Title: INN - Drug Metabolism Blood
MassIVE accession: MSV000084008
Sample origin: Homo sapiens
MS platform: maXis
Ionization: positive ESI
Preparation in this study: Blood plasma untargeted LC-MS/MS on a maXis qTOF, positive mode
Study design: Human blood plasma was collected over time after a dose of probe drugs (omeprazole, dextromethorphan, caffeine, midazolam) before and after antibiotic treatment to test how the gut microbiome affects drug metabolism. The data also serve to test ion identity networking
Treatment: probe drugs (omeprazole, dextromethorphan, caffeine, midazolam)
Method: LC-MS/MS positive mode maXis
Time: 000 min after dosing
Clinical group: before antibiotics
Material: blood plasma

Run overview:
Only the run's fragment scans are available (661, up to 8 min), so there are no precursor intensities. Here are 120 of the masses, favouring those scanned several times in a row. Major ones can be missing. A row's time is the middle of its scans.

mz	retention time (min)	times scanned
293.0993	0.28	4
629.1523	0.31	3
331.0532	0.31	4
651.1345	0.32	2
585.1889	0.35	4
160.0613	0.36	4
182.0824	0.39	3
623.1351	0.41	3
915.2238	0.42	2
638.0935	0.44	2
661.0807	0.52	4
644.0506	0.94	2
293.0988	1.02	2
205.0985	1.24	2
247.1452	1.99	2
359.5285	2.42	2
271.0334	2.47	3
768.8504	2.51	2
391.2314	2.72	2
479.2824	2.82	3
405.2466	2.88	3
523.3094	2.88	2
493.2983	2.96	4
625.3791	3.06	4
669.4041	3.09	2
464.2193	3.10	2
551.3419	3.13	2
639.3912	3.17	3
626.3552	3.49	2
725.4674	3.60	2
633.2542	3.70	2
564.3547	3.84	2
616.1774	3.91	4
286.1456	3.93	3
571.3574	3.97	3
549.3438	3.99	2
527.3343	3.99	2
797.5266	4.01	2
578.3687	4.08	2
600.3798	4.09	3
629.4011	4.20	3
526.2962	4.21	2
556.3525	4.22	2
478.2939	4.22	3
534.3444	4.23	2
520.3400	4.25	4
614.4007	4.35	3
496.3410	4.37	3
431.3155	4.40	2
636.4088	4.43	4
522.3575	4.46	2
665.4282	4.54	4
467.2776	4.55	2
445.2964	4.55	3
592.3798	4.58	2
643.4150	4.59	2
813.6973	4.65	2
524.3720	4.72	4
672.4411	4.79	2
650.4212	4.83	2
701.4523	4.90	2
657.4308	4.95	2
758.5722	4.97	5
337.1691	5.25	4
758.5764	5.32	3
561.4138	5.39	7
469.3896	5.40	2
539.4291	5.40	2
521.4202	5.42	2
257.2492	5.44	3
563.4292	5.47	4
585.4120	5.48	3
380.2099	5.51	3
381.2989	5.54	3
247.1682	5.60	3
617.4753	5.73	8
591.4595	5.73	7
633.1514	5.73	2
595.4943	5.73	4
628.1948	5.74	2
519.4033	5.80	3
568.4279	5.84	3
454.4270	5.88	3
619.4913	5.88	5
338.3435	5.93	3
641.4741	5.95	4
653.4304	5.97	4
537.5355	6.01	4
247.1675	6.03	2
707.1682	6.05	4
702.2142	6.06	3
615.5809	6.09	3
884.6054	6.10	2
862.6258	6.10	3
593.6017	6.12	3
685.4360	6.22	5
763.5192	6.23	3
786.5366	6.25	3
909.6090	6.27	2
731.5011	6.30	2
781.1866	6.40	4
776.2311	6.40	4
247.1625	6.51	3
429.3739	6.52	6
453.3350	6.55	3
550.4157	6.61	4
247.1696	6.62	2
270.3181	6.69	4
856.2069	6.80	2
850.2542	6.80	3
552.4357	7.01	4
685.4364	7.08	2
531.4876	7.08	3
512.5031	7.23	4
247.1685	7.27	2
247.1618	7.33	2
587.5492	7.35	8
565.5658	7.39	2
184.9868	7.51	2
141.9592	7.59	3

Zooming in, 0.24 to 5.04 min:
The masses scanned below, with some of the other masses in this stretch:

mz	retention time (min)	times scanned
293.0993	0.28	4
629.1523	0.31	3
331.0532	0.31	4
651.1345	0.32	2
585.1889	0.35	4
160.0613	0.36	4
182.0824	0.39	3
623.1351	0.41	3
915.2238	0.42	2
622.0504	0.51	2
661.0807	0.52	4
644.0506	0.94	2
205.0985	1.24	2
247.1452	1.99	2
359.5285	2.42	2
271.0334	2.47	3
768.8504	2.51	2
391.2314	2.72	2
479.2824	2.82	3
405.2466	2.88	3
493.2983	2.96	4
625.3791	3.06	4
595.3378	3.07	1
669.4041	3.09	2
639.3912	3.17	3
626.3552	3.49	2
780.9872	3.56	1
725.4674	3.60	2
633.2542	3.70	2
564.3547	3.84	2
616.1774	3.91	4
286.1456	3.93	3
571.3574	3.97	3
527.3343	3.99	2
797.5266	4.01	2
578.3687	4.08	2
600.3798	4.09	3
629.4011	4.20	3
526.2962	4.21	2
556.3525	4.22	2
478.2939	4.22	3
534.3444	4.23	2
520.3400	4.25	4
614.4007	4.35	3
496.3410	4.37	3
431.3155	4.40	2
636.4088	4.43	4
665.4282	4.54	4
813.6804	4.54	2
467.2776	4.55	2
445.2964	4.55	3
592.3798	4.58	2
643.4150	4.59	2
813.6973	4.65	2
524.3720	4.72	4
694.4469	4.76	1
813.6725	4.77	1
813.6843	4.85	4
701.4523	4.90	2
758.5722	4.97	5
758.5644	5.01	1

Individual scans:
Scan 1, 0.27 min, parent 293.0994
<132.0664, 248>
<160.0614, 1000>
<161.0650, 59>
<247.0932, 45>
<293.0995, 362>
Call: Neutral formula C10H16N2O8 ([M+H]+); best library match EDTA, SMILES O=C(O)CN(CCN(CC(=O)O)CC(=O)O)CC(=O)O. Belongs to Carboxylic acids and derivatives.
Peak assignments:
  132.0664 = C5H10NO3+
  160.0614 = C6H10NO4+
  247.0932 = C9H15N2O6+
  293.0995 = precursor

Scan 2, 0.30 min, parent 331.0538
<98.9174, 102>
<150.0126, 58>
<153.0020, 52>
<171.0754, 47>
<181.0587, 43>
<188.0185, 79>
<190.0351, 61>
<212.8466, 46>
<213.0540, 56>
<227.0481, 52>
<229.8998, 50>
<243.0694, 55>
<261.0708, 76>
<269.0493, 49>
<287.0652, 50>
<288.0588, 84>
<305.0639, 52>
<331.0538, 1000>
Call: Elutes with scan 1, and the two masses fit one molecule, C10H16N2O8, as [M+H]+ there and [M+K]+ here. So this ion is probably C10H16KN2O8+.

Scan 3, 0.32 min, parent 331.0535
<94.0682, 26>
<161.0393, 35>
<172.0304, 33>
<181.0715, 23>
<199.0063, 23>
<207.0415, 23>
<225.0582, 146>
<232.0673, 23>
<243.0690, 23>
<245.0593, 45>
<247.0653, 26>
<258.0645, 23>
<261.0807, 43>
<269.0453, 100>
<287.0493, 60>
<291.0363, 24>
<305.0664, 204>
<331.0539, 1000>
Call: Comes out with scan 1, and the two masses fit one molecule, C10H16N2O8, as [M+H]+ there and [M+K]+ here. That would make the ion C10H16KN2O8+.

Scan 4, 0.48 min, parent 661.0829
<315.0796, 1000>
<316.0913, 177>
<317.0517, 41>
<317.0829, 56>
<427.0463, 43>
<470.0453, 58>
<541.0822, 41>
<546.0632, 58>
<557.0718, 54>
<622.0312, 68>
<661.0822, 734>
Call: Candidate ion formulas, none certain: C32H21O16+, score 0.35. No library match.

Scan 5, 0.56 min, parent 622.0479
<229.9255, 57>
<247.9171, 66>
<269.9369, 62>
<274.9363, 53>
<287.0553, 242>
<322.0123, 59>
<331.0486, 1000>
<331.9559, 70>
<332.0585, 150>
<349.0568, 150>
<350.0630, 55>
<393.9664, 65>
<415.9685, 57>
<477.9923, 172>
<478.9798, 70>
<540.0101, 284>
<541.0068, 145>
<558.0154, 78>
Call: Candidate ion formulas, none certain: C28H16NO16+, score 0.49. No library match.

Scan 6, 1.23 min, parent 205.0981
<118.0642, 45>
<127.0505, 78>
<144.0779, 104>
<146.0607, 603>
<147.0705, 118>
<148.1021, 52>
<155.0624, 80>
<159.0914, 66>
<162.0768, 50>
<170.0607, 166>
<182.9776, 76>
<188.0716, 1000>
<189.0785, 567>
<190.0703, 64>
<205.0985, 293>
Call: [M+H]+ of C11H12N2O2, probably Tryptophan, NC(Cc1c[nH]c2ccccc12)C(=O)O. (p = 0.82). Likely class: Indoles and derivatives.
Peak assignments:
  118.0642 = C8H8N+
  127.0505 = C5H7N2O2+
  146.0607 = C9H8NO+
  159.0914 = C10H11N2+ tryptophan immonium
  170.0607 = C11H8NO+
  188.0716 = C11H10NO2+
  205.0985 = precursor
Ranked candidates for C11H12N2O2 [M+H]+:
  Tryptophan, NC(Cc1c[nH]c2ccccc12)C(=O)O 82%
  something else 18%

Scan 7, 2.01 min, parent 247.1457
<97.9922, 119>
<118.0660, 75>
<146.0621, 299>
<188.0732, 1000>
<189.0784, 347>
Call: Ion formula C14H19N2O2+; adduct and structure open. A better scan would help confirm this. Much of the strong signal is not assigned to this ion.

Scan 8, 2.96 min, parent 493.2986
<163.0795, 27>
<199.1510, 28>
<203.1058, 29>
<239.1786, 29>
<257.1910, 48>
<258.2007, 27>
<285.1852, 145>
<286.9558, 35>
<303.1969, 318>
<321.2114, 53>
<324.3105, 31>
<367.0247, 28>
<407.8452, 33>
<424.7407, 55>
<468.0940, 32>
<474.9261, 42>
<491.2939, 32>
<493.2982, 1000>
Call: Candidate ion formulas, none certain: C28H45O5S+, score 0.08. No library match.

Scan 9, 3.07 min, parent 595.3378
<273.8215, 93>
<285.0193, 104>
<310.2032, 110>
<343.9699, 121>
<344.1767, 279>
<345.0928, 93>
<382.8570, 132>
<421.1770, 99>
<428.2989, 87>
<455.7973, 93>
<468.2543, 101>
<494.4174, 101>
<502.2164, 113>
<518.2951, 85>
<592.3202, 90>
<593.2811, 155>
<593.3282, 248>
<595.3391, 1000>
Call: Best ion formula, uncertain: C33H45N4O6+. The selected precursor is its M+2 isotope peak.

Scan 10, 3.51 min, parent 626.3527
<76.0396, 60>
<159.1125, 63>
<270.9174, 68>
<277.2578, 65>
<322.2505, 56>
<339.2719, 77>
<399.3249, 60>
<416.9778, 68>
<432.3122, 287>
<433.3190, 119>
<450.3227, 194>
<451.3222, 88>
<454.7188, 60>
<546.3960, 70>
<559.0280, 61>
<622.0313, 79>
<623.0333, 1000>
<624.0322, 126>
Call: Best ion formula, uncertain: C32H52NO11+. A better scan would help confirm this. Much of the strong signal is not assigned to this ion.

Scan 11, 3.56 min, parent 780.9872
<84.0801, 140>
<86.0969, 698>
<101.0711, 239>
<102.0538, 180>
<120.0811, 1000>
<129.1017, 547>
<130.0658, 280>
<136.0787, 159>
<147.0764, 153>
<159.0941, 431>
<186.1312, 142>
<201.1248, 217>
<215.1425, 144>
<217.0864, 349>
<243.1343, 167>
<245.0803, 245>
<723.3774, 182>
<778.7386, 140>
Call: Low-mass fragments fit 102.0538 C4H8NO2+, 101.0711 C4H9N2O+, 86.0969 C5H12N+, 84.0801 C5H10N+. Often a marker: 86.0969 (leucine or isoleucine immonium); isomers are possible. No formula scored well. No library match.

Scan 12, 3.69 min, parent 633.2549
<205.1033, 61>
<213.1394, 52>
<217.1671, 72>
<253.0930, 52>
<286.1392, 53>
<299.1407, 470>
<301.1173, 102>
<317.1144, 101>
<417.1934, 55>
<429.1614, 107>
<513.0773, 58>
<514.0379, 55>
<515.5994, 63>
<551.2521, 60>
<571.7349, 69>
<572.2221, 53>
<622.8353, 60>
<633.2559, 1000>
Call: Best ion formula, uncertain: C33H37N4O9+. The call may need more than this one scan. (p = 0.68).
Peak assignments:
  205.1033 = C16H13+
  213.1394 = C14H17N2+
  217.1671 = C9H21N4O2+
  286.1392 = C12H20N3O5+
  551.2521 = C29H35N4O7+
  633.2559 = precursor

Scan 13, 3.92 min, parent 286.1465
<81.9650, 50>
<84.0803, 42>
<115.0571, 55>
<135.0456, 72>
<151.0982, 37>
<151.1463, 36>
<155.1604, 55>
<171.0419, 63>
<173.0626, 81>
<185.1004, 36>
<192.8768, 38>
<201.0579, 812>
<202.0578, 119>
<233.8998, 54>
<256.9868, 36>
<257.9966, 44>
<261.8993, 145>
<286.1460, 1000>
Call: Best ion formula, uncertain: C17H20NO3+.

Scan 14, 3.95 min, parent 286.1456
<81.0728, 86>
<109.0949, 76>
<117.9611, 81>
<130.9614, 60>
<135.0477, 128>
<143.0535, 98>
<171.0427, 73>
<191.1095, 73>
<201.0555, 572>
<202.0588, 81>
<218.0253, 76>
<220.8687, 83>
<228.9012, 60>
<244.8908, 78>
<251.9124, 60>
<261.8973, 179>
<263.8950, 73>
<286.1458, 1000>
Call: Ion formula C17H20NO3+; adduct and structure open.

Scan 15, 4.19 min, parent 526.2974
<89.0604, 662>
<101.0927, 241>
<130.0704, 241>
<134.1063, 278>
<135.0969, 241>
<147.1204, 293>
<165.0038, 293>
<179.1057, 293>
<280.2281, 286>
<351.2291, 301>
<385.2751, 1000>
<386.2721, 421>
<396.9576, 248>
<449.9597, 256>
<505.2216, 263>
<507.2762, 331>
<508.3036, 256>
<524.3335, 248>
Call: Ion formula C27H45NO7P+; adduct and structure open. A better scan would help confirm this.

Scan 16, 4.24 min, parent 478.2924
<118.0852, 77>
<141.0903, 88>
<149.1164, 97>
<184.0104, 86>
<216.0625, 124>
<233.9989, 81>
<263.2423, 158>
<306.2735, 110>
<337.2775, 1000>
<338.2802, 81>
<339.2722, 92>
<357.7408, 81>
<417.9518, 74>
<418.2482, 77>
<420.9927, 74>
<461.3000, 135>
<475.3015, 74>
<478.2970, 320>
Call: Probably LPE 18:2, C23H44NO7P, as [M+H]+. (p = 0.75).
Peak assignments:
  118.0852 = C5H12NO2+
  141.0903 = C8H13O2+
  149.1164 = C7H17O3+
  216.0625 = C5H15NO6P+
  337.2775 = C21H37O3+
  478.2970 = precursor

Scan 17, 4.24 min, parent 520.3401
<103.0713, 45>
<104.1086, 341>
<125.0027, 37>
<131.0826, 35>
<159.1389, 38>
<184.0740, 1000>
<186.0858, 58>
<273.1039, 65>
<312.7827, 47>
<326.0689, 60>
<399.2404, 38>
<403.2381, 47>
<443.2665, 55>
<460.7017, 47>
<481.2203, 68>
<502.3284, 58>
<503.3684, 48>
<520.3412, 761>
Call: Likely formula C26H50NO7P ([M+H]+, ion C26H51NO7P+). (p = 0.79). Likely class: Glycerophospholipids.
Peak assignments:
  104.1086 = C5H14NO+
  403.2381 = C24H36O3P+
  502.3284 = C26H49NO6P+
  520.3412 = precursor

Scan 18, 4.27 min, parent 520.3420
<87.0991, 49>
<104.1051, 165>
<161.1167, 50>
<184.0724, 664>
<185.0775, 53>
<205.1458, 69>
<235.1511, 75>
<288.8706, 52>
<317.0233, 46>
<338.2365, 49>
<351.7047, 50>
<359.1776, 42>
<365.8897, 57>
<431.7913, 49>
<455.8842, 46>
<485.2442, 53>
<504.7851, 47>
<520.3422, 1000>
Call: A weak lead: LPC 18:2, C26H50NO7P, [M+H]+. (p = 0.58).
Peak assignments:
  104.1051 = C5H14NO+
  161.1167 = C8H17O3+
  184.0724 = C5H15NO4P+
  520.3422 = precursor

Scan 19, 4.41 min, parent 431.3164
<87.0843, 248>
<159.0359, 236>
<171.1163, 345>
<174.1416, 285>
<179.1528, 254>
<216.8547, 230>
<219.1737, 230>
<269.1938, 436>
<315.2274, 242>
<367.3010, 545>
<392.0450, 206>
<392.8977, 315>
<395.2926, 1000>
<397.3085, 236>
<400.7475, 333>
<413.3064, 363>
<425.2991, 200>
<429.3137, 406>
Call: Losses from the precursor: H2O to 413.3064, 2 H2O to 395.2926, CH2O2 + H2O to 367.3010. No formula scored well. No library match.

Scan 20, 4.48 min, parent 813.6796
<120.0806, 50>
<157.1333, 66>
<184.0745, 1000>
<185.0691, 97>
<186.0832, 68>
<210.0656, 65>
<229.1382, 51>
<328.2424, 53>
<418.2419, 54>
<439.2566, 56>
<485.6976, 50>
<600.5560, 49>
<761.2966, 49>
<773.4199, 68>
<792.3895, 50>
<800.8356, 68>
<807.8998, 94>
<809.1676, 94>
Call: Best ion formula, uncertain: C47H94N2O6P+. (p = 0.58).
Peak assignments:
  120.0806 = C8H10N+
  157.1333 = C8H17N2O+

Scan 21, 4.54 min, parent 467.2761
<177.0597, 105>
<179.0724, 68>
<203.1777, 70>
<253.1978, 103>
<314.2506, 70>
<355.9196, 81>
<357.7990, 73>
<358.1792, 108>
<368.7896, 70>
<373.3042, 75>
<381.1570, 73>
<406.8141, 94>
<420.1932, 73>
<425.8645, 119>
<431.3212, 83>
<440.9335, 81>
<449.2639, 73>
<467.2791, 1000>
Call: Ion formula C27H40NaO5+; adduct and structure open. This ion alone may not settle the call.

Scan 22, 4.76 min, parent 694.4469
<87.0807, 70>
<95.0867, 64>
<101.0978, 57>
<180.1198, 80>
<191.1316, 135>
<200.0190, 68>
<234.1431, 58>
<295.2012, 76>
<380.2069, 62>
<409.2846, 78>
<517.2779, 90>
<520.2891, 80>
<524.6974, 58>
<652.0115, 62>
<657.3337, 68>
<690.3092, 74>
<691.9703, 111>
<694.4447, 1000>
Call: Low-mass fragments fit 101.0978 C6H13O+, 95.0867 C7H11+. No formula scored well. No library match.

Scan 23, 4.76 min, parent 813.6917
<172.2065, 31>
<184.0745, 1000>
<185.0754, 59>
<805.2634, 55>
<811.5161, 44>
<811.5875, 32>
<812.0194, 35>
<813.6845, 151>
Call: Probably SM 42:2;O2, C47H93N2O6P, as [M+H]+. A better scan would help confirm this. (p = 0.82)

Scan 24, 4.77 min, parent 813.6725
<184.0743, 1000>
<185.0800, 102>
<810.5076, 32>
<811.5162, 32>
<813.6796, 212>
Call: Best ion formula, uncertain: C47H92N2O6P+. The selected precursor is its M+2 isotope peak. (p = 0.56)

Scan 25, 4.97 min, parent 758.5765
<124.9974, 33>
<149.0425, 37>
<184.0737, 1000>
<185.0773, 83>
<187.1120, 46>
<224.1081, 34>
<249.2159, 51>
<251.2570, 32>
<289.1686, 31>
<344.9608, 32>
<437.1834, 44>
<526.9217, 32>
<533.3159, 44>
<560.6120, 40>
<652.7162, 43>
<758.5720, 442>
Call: Probably PC 34:2, C42H80NO8P, as [M+H]+. (p = 0.75).
Peak assignments:
  187.1120 = C13H15O+
  758.5720 = precursor

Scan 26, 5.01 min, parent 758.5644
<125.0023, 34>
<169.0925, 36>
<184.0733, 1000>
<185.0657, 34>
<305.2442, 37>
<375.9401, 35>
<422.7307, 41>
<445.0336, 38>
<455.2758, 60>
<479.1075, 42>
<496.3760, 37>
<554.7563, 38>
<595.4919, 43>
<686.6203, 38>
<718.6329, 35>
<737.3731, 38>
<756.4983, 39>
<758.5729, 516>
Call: Probably PC 34:2, C42H80NO8P, as [M+H]+. (p = 0.89).
Peak assignments:
  184.0733 = C5H15NO4P+
  455.2758 = C21H44O8P+
  758.5729 = precursor

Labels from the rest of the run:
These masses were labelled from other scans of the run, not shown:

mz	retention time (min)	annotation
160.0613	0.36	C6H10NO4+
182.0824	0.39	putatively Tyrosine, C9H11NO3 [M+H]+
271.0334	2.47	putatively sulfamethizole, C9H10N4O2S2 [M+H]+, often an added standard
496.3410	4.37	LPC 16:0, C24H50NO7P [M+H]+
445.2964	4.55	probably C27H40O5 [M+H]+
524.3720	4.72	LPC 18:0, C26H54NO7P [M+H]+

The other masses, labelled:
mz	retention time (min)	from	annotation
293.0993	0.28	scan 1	putatively EDTA, C10H16N2O8 [M+H]+, usually a lab contaminant
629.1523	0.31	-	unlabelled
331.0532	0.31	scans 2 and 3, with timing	probably [M+K]+ of the molecule that gives 293.0993 (putatively EDTA), usually a lab contaminant
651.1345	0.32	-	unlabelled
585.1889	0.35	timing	probably [2M+H]+ of the molecule that gives 293.0993 (putatively EDTA), usually a lab contaminant
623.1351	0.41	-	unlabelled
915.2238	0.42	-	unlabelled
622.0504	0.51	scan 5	unlabelled
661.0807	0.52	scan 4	unlabelled
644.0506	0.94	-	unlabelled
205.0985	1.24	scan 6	likely Tryptophan, C11H12N2O2 [M+H]+
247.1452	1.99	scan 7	probably C14H19N2O2+ (the spectrum may be mixed)
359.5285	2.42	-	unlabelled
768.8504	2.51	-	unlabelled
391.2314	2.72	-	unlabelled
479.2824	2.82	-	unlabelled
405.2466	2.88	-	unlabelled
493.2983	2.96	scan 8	unlabelled
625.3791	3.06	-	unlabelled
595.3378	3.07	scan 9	perhaps an isotope peak of C33H45N4O6+
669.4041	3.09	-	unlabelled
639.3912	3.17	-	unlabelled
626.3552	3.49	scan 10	tentatively C32H52NO11+ (the spectrum may be mixed)
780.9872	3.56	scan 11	unlabelled
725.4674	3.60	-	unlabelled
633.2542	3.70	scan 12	tentatively C33H37N4O9+
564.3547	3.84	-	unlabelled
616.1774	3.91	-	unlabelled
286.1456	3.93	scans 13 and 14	tentatively C17H20NO3+
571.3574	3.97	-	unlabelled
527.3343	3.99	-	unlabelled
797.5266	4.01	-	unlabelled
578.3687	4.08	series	probably a PEG-type polymer or detergent, in a series with steps of C2H4O
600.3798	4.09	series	probably a PEG-type polymer or detergent, in a series with steps of C2H4O
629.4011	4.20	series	probably a PEG-type polymer or detergent, in a series with steps of C2H4O
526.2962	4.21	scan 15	probably C27H45NO7P+
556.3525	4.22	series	probably a PEG-type polymer or detergent, in a series with steps of C2H4O
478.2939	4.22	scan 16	likely LPE 18:2, C23H44NO7P [M+H]+
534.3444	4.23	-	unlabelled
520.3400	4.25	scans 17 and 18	tentatively LPC 18:2, C26H50NO7P [M+H]+
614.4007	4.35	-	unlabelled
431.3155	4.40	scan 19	unlabelled
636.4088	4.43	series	probably a PEG-type polymer or detergent, in a series with steps of C2H4O
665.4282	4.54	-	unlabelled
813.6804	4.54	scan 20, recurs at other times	tentatively C47H94N2O6P+ (perhaps background, or a peak's tail)
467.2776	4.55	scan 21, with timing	probably [M+Na]+ of the molecule that gives 445.2964 (C27H40O5)
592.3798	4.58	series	probably a PEG-type polymer or detergent, in a series with steps of C2H4O
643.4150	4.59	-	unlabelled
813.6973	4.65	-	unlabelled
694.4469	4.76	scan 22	unlabelled
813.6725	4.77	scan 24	perhaps an isotope peak of C47H92N2O6P+
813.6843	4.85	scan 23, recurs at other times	likely SM 42:2;O2, C47H93N2O6P [M+H]+ (perhaps background, or a peak's tail)
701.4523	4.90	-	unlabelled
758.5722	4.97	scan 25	likely PC 34:2, C42H80NO8P [M+H]+
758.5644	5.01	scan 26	likely PC 34:2, C42H80NO8P [M+H]+

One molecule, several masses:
- At 0.28 min, 3 masses probably come from one molecule, putatively EDTA (C10H16N2O8), usually a lab contaminant: 293.0993 [M+H]+, 331.0532 [M+K]+ and 585.1889 [2M+H]+.
- At 4.55 min, 2 masses probably come from one molecule, C27H40O5: 445.2964 [M+H]+ and 467.2776 [M+Na]+.